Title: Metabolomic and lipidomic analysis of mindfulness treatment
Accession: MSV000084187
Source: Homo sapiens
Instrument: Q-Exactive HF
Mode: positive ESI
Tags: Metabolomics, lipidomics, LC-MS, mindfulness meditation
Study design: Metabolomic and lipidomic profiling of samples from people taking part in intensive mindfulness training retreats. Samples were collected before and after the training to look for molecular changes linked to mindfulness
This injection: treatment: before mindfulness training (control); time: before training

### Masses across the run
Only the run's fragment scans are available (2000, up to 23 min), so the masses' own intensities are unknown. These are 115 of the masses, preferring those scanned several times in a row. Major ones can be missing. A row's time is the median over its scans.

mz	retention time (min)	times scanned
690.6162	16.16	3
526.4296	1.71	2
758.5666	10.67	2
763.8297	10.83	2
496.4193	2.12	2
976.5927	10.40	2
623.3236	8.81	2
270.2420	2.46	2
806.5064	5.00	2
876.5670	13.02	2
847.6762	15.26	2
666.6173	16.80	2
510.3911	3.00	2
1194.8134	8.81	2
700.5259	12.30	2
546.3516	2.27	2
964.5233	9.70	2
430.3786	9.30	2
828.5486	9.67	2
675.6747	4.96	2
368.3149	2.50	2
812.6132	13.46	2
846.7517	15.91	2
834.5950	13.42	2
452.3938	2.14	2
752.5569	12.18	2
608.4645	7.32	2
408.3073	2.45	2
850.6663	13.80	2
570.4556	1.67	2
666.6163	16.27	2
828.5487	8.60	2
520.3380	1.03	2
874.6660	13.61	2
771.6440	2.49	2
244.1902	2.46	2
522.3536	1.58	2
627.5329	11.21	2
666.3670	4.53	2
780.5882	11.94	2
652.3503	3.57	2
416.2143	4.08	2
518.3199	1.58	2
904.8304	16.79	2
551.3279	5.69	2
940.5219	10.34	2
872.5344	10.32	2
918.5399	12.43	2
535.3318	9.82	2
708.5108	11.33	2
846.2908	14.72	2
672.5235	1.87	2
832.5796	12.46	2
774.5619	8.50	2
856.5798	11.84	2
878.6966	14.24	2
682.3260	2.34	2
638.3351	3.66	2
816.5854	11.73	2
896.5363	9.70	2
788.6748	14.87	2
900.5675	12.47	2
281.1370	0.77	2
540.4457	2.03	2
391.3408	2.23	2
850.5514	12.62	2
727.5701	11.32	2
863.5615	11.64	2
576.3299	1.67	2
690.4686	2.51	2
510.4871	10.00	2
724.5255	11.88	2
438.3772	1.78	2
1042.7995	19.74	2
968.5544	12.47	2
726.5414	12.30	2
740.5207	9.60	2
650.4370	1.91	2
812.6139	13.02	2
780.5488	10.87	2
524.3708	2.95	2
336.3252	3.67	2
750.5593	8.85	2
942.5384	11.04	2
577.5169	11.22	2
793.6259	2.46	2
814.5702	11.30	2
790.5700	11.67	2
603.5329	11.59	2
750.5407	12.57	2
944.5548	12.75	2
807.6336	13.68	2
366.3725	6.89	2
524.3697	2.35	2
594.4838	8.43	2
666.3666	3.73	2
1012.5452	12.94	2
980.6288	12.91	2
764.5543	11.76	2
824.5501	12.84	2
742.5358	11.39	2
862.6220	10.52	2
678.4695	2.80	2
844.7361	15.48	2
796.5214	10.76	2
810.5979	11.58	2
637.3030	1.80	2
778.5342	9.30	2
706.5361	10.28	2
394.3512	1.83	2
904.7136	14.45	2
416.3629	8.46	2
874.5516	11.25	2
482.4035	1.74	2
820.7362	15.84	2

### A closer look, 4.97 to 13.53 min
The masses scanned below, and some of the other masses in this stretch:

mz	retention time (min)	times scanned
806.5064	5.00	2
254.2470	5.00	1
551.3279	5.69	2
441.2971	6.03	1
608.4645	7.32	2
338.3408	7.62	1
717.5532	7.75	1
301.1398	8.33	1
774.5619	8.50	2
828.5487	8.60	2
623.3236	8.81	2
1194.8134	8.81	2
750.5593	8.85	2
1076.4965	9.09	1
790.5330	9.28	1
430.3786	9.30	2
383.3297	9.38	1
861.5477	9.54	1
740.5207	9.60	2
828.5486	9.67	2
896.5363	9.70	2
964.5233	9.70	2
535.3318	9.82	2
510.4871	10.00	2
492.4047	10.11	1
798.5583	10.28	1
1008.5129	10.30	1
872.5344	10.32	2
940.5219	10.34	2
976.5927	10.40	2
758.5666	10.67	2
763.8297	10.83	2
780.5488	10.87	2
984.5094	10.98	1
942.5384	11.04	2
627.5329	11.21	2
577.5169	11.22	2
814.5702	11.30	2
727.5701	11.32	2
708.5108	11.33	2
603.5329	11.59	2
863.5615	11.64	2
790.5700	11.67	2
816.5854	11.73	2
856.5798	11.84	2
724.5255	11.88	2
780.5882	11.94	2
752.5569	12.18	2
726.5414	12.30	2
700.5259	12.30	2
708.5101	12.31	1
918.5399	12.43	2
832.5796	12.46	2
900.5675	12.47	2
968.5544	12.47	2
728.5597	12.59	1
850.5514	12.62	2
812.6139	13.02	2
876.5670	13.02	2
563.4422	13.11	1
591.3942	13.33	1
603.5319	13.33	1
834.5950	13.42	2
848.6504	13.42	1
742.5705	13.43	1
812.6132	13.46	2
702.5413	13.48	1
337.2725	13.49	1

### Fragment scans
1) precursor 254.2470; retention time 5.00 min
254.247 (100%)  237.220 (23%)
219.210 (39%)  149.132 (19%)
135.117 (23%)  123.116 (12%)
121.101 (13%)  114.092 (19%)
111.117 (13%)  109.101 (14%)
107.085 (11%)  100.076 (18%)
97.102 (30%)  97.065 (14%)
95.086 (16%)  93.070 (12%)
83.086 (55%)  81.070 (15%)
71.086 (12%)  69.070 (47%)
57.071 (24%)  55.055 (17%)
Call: C16H32NO+; most likely C16H31NO as [M+H]+. No structure assigned.
Fragment ions: 254.247 C16H32NO+ precursor; 219.210 C16H27+; 135.117 C10H15+; 123.116 C9H15+; 121.101 C9H13+; 114.092 C6H12NO+; 111.117 C8H15+; 109.101 C8H13+; 107.085 C8H11+; 100.076 C5H10NO+; 97.102 C7H13+; 97.065 C6H9O+; 95.086 C7H11+; 93.070 C7H9+; 83.086 C6H11+; 81.070 C6H9+; 71.086 C5H11+; 69.070 C5H9+; 57.071 C4H9+; 55.055 C4H7+

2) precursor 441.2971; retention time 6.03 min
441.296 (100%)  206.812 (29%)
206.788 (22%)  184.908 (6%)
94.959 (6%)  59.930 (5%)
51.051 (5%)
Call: Tentative composition C26H42NaO4+. Another ion of the same compound would help confirm this.

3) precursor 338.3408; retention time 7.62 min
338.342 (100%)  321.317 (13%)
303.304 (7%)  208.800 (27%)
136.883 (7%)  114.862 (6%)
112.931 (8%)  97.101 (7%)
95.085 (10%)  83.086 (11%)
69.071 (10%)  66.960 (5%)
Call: The ion is C22H44NO+.
Fragment ions: 338.342 C22H44NO+ precursor; 321.317 C22H41O+; 303.304 C22H39+; 97.101 C7H13+; 95.085 C7H11+; 83.086 C6H11+; 69.071 C5H9+

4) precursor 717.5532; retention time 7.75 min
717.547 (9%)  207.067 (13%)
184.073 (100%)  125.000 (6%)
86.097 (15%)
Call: Tentative composition C39H78N2O7P+.
Fragment ions: 717.547 C39H78N2O7P+ precursor; 184.073 C5H15NO4P+; 125.000 C2H6O4P+; 86.097 C5H12N+

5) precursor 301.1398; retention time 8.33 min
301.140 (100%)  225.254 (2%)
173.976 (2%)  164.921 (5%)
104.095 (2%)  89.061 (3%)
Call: Tentative composition C16H22NaO4+. Another ion of the same compound would help confirm this.

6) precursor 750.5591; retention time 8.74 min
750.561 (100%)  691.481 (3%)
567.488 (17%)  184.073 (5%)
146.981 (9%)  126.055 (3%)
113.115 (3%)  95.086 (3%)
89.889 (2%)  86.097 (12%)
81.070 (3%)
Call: Likely the lipid SM 36:3;O2 (C41H79N2O6P, [M+Na]+). What was isolated is the M+1 isotope of that ion.

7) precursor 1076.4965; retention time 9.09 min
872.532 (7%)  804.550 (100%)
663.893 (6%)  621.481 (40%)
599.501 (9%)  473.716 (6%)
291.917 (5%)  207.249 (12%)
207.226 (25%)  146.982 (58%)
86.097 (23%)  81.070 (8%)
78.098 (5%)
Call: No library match. No confident formula. Small ions: 86.097 C5H12N+, 81.070 C6H9+. Often a marker: 86.097 (leucine or isoleucine immonium); isomers are possible.

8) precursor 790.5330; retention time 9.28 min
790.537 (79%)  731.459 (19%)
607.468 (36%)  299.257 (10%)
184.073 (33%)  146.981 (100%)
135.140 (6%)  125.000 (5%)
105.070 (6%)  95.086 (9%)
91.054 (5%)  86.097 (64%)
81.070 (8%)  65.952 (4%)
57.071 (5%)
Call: C43H78NNaO8P+; most likely C43H78NO8P as [M+Na]+. No structure assigned.
Fragment ions: 790.537 C43H78NNaO8P+ precursor; 299.257 C18H35O3+; 146.981 C2H5NaO4P+; 105.070 C8H9+; 95.086 C7H11+; 91.054 C7H7+; 86.097 C5H12N+; 81.070 C6H9+; 57.071 C4H9+

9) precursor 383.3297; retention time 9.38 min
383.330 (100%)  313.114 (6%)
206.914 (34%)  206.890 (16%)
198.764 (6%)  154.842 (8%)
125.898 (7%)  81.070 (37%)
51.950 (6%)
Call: Tentative composition C27H43O+.

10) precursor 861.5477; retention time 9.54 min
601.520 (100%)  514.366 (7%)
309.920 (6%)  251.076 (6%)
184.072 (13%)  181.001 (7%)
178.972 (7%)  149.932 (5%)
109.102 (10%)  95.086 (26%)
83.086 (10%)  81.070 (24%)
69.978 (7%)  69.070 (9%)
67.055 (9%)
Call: C45H82O13P+; most likely C45H81O13P as [M+H]+. No structure assigned.
Fragment ions: 601.520 C39H69O4+; 251.076 C9H15O8+; 109.102 C8H13+; 95.086 C7H11+; 83.086 C6H11+; 81.070 C6H9+; 69.070 C5H9+; 67.055 C5H7+

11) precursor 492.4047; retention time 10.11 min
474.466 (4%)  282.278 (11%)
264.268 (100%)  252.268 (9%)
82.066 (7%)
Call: Tentative composition C30H54NO4+.
Fragment ions: 282.278 C18H36NO+; 264.268 C18H34N+; 252.268 C17H34N+; 82.066 C5H8N+

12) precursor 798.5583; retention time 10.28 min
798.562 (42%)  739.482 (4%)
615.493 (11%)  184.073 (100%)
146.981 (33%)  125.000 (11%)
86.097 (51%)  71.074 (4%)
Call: Tentative composition C42H82NNaO9P+. Another ion of the same compound would help confirm this.
Fragment ions: 798.562 C42H82NNaO9P+ precursor; 615.493 C39H68O3P+; 146.981 C2H5NaO4P+; 86.097 C5H12N+

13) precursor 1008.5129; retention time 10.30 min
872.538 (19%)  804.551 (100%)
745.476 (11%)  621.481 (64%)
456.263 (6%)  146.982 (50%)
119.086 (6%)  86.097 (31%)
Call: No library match. No confident formula. Small ions: 119.086 C9H11+, 86.097 C5H12N+. Often a marker: 86.097 (leucine or isoleucine immonium); isomers are possible.

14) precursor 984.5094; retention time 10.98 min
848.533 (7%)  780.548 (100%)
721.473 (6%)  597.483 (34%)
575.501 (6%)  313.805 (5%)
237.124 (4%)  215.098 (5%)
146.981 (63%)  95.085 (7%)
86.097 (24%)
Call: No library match. No confident formula. Small ions: 95.085 C7H11+, 86.097 C5H12N+. Often a marker: 86.097 (leucine or isoleucine immonium); isomers are possible.

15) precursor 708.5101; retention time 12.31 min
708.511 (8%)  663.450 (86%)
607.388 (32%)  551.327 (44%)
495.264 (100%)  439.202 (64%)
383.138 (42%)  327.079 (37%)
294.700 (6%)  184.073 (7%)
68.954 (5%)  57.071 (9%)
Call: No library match. Ranked ion formulas (unconfirmed): C37H76NO7P2+, score 0.08. Small ions: 57.071 C4H9+.

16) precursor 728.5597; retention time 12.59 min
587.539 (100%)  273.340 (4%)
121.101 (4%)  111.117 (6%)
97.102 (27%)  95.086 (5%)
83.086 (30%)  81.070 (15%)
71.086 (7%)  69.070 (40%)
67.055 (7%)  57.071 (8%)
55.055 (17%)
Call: Tentative composition C41H79NO7P+. This scan alone may not settle the call.
Fragment ions: 587.539 C39H71O3+; 121.101 C9H13+; 111.117 C8H15+; 97.102 C7H13+; 95.086 C7H11+; 83.086 C6H11+; 81.070 C6H9+; 71.086 C5H11+; 69.070 C5H9+; 67.055 C5H7+; 57.071 C4H9+; 55.055 C4H7+

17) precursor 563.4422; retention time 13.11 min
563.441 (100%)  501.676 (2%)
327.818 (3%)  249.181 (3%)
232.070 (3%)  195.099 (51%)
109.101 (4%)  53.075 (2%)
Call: Tentative composition C36H60NaO3+.
Fragment ions: 563.441 C36H60NaO3+ precursor; 195.099 C9H16NaO3+; 109.101 C8H13+
Candidates for C36H60O3 [M+Na]+, with the chance of each: 0.16 CC(=O)CCCCCCC(=O)OC1CCC2(C)C(=CCC3C2CCC2(C)C(C(C)CCCC(C)C)CCC32)C1; 0.04 CC(C)CCCC(C)C1CCC2C3CC=C4CC(OC(=O)CCC(=O)CC(C)(C)C)CCC4(C)C3CCC12C; 0.80 other

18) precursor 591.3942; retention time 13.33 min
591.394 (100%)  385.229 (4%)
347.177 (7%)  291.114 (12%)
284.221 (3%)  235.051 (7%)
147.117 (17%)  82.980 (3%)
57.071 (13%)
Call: C38H56O3P+; most likely C38H55O3P as [M+H]+. No structure assigned.
Fragment ions: 591.394 C38H56O3P+ precursor; 347.177 C20H28O3P+; 291.114 C16H20O3P+; 235.051 C12H12O3P+; 147.117 C11H15+; 57.071 C4H9+
Candidates for C38H55O3P [M+H]+, with the chance of each: 0.21 (4-tert-butylphenyl) bis(2,4-ditert-butylphenyl) phosphite, CC(C)(C)c1ccc(OP(Oc2ccc(C(C)(C)C)cc2C(C)(C)C)Oc2ccc(C(C)(C)C)cc2C(C)(C)C)cc1; 0.05 CC(C)(C)c1cccc(OP(Oc2cccc(C(C)(C)C)c2)Oc2c(C(C)(C)C)cc(C(C)(C)C)cc2C(C)(C)C)c1; 0.74 other

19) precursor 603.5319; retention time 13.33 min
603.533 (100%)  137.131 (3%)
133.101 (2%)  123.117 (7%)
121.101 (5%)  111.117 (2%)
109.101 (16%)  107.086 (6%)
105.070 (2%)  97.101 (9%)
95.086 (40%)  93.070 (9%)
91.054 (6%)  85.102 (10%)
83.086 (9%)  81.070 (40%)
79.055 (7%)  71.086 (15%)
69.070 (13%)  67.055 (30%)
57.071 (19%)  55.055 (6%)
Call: C39H71O4+; most likely C39H72O5 as [M+H-H2O]+. No structure assigned.
Fragment ions: 603.533 C39H71O4+ precursor; 133.101 C10H13+; 123.117 C9H15+; 121.101 C9H13+; 111.117 C8H15+; 109.101 C8H13+; 107.086 C8H11+; 105.070 C8H9+; 97.101 C7H13+; 95.086 C7H11+; 93.070 C7H9+; 91.054 C7H7+; 85.102 C6H13+; 83.086 C6H11+; 81.070 C6H9+; 79.055 C6H7+; 71.086 C5H11+; 69.070 C5H9+; 67.055 C5H7+; 57.071 C4H9+; 55.055 C4H7+

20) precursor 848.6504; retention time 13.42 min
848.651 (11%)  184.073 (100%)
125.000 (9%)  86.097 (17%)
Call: ether phosphatidylcholine; PC O-42:6; C50H90NO7P; [M+H]+.
Fragment ions: 848.651 C50H91NO7P+ precursor; 184.073 C5H15NO4P+; 125.000 C2H6O4P+; 86.097 C5H12N+

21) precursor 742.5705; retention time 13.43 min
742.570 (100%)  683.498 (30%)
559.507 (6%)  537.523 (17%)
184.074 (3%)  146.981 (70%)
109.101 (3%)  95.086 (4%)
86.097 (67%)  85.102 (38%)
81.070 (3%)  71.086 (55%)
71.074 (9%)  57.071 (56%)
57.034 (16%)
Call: Tentative composition C40H82NNaO7P+.
Fragment ions: 742.570 C40H82NNaO7P+ precursor; 683.498 C37H73NaO7P+; 537.523 C35H69O3+; 146.981 C2H5NaO4P+; 109.101 C8H13+; 95.086 C7H11+; 86.097 C5H12N+; 85.102 C6H13+; 81.070 C6H9+; 71.086 C5H11+; 57.071 C4H9+; 57.034 C3H5O+

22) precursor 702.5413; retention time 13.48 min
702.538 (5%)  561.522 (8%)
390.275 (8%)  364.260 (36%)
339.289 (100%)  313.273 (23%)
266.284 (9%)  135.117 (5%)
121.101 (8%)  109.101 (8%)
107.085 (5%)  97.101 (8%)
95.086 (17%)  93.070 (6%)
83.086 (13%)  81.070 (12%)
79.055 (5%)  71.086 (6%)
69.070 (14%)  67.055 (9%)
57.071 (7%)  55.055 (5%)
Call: The ion is C39H77NO7P+.
Fragment ions: 702.538 C39H77NO7P+ precursor; 390.275 C20H41NO4P+; 364.260 C22H36O4+•; 339.289 C21H39O3+; 313.273 C19H37O3+; 266.284 C18H36N+; 135.117 C10H15+; 121.101 C9H13+; 109.101 C8H13+; 107.085 C8H11+; 97.101 C7H13+; 95.086 C7H11+; 93.070 C7H9+; 83.086 C6H11+; 81.070 C6H9+; 79.055 C6H7+; 71.086 C5H11+; 69.070 C5H9+; 67.055 C5H7+; 57.071 C4H9+; 55.055 C4H7+

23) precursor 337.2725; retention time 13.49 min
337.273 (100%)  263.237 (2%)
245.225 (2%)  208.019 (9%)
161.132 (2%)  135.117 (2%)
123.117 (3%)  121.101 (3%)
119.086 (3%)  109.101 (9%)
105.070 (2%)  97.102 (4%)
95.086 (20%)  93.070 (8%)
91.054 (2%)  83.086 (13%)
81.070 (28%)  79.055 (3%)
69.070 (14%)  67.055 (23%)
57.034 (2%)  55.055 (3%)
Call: Likely the lipid MG 18:2 (C21H38O4, [M+H-H2O]+).
Fragment ions: 337.273 C21H37O3+ precursor; 263.237 C18H31O+; 135.117 C10H15+; 123.117 C9H15+; 121.101 C9H13+; 119.086 C9H11+; 109.101 C8H13+; 105.070 C8H9+; 97.102 C7H13+; 95.086 C7H11+; 93.070 C7H9+; 91.054 C7H7+; 83.086 C6H11+; 81.070 C6H9+; 79.055 C6H7+; 69.070 C5H9+; 67.055 C5H7+; 57.034 C3H5O+; 55.055 C4H7+

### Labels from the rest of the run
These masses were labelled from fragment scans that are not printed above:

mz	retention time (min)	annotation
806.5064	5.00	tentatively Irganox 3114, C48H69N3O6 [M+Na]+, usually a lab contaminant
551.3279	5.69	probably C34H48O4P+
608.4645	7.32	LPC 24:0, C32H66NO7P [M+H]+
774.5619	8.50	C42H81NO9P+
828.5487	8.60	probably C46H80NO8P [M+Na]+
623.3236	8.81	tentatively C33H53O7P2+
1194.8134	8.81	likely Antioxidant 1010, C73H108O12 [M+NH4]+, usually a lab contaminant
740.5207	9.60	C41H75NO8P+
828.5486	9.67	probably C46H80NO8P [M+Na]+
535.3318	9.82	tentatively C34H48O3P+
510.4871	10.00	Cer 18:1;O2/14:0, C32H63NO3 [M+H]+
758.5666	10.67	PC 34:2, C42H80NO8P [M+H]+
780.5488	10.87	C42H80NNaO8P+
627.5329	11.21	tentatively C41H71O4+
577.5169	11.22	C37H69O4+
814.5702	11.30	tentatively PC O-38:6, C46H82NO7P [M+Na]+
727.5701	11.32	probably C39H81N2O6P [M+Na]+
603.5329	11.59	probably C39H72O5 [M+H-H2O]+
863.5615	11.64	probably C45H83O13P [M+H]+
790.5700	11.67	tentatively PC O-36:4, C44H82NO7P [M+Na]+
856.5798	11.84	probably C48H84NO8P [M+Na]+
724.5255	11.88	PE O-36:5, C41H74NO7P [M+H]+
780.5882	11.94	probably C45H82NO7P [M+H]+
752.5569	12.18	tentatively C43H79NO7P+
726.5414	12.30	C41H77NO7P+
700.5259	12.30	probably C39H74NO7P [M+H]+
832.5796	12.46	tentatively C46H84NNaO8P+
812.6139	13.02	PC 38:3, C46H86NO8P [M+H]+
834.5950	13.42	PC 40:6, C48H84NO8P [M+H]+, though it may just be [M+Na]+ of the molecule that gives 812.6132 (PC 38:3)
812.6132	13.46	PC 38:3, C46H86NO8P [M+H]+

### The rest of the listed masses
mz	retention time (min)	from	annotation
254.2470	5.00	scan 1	probably C16H31NO [M+H]+
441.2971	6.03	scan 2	tentatively C26H42NaO4+
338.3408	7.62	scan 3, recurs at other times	C22H44NO+ (perhaps background, or a peak's tail)
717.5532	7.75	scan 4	tentatively C39H78N2O7P+
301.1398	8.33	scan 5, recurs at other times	tentatively C16H22NaO4+ (perhaps background, or a peak's tail)
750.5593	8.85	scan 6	perhaps an isotope peak of C41H79N2NaO6P+
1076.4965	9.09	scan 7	unassigned
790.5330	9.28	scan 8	probably C43H78NO8P [M+Na]+
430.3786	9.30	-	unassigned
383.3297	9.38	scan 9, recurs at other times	tentatively C27H43O+ (perhaps background, or a peak's tail)
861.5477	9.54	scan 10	probably C45H81O13P [M+H]+
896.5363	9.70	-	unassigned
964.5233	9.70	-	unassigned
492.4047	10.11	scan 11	tentatively C30H54NO4+
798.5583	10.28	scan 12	tentatively C42H82NNaO9P+
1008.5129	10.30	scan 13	unassigned
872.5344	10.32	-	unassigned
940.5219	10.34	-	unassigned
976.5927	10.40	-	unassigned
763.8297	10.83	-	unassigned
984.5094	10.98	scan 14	unassigned
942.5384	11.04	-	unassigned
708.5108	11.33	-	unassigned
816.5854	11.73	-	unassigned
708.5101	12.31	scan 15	unassigned
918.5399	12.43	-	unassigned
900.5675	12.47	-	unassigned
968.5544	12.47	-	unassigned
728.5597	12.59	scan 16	tentatively C41H79NO7P+
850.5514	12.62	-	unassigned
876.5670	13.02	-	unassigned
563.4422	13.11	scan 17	tentatively C36H60NaO3+
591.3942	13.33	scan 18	probably C38H55O3P [M+H]+
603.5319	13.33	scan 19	probably C39H72O5 [M+H-H2O]+
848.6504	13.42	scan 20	PC O-42:6, C50H90NO7P [M+H]+
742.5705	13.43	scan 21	tentatively C40H82NNaO7P+
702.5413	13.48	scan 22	C39H77NO7P+
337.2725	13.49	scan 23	likely MG 18:2, C21H38O4 [M+H-H2O]+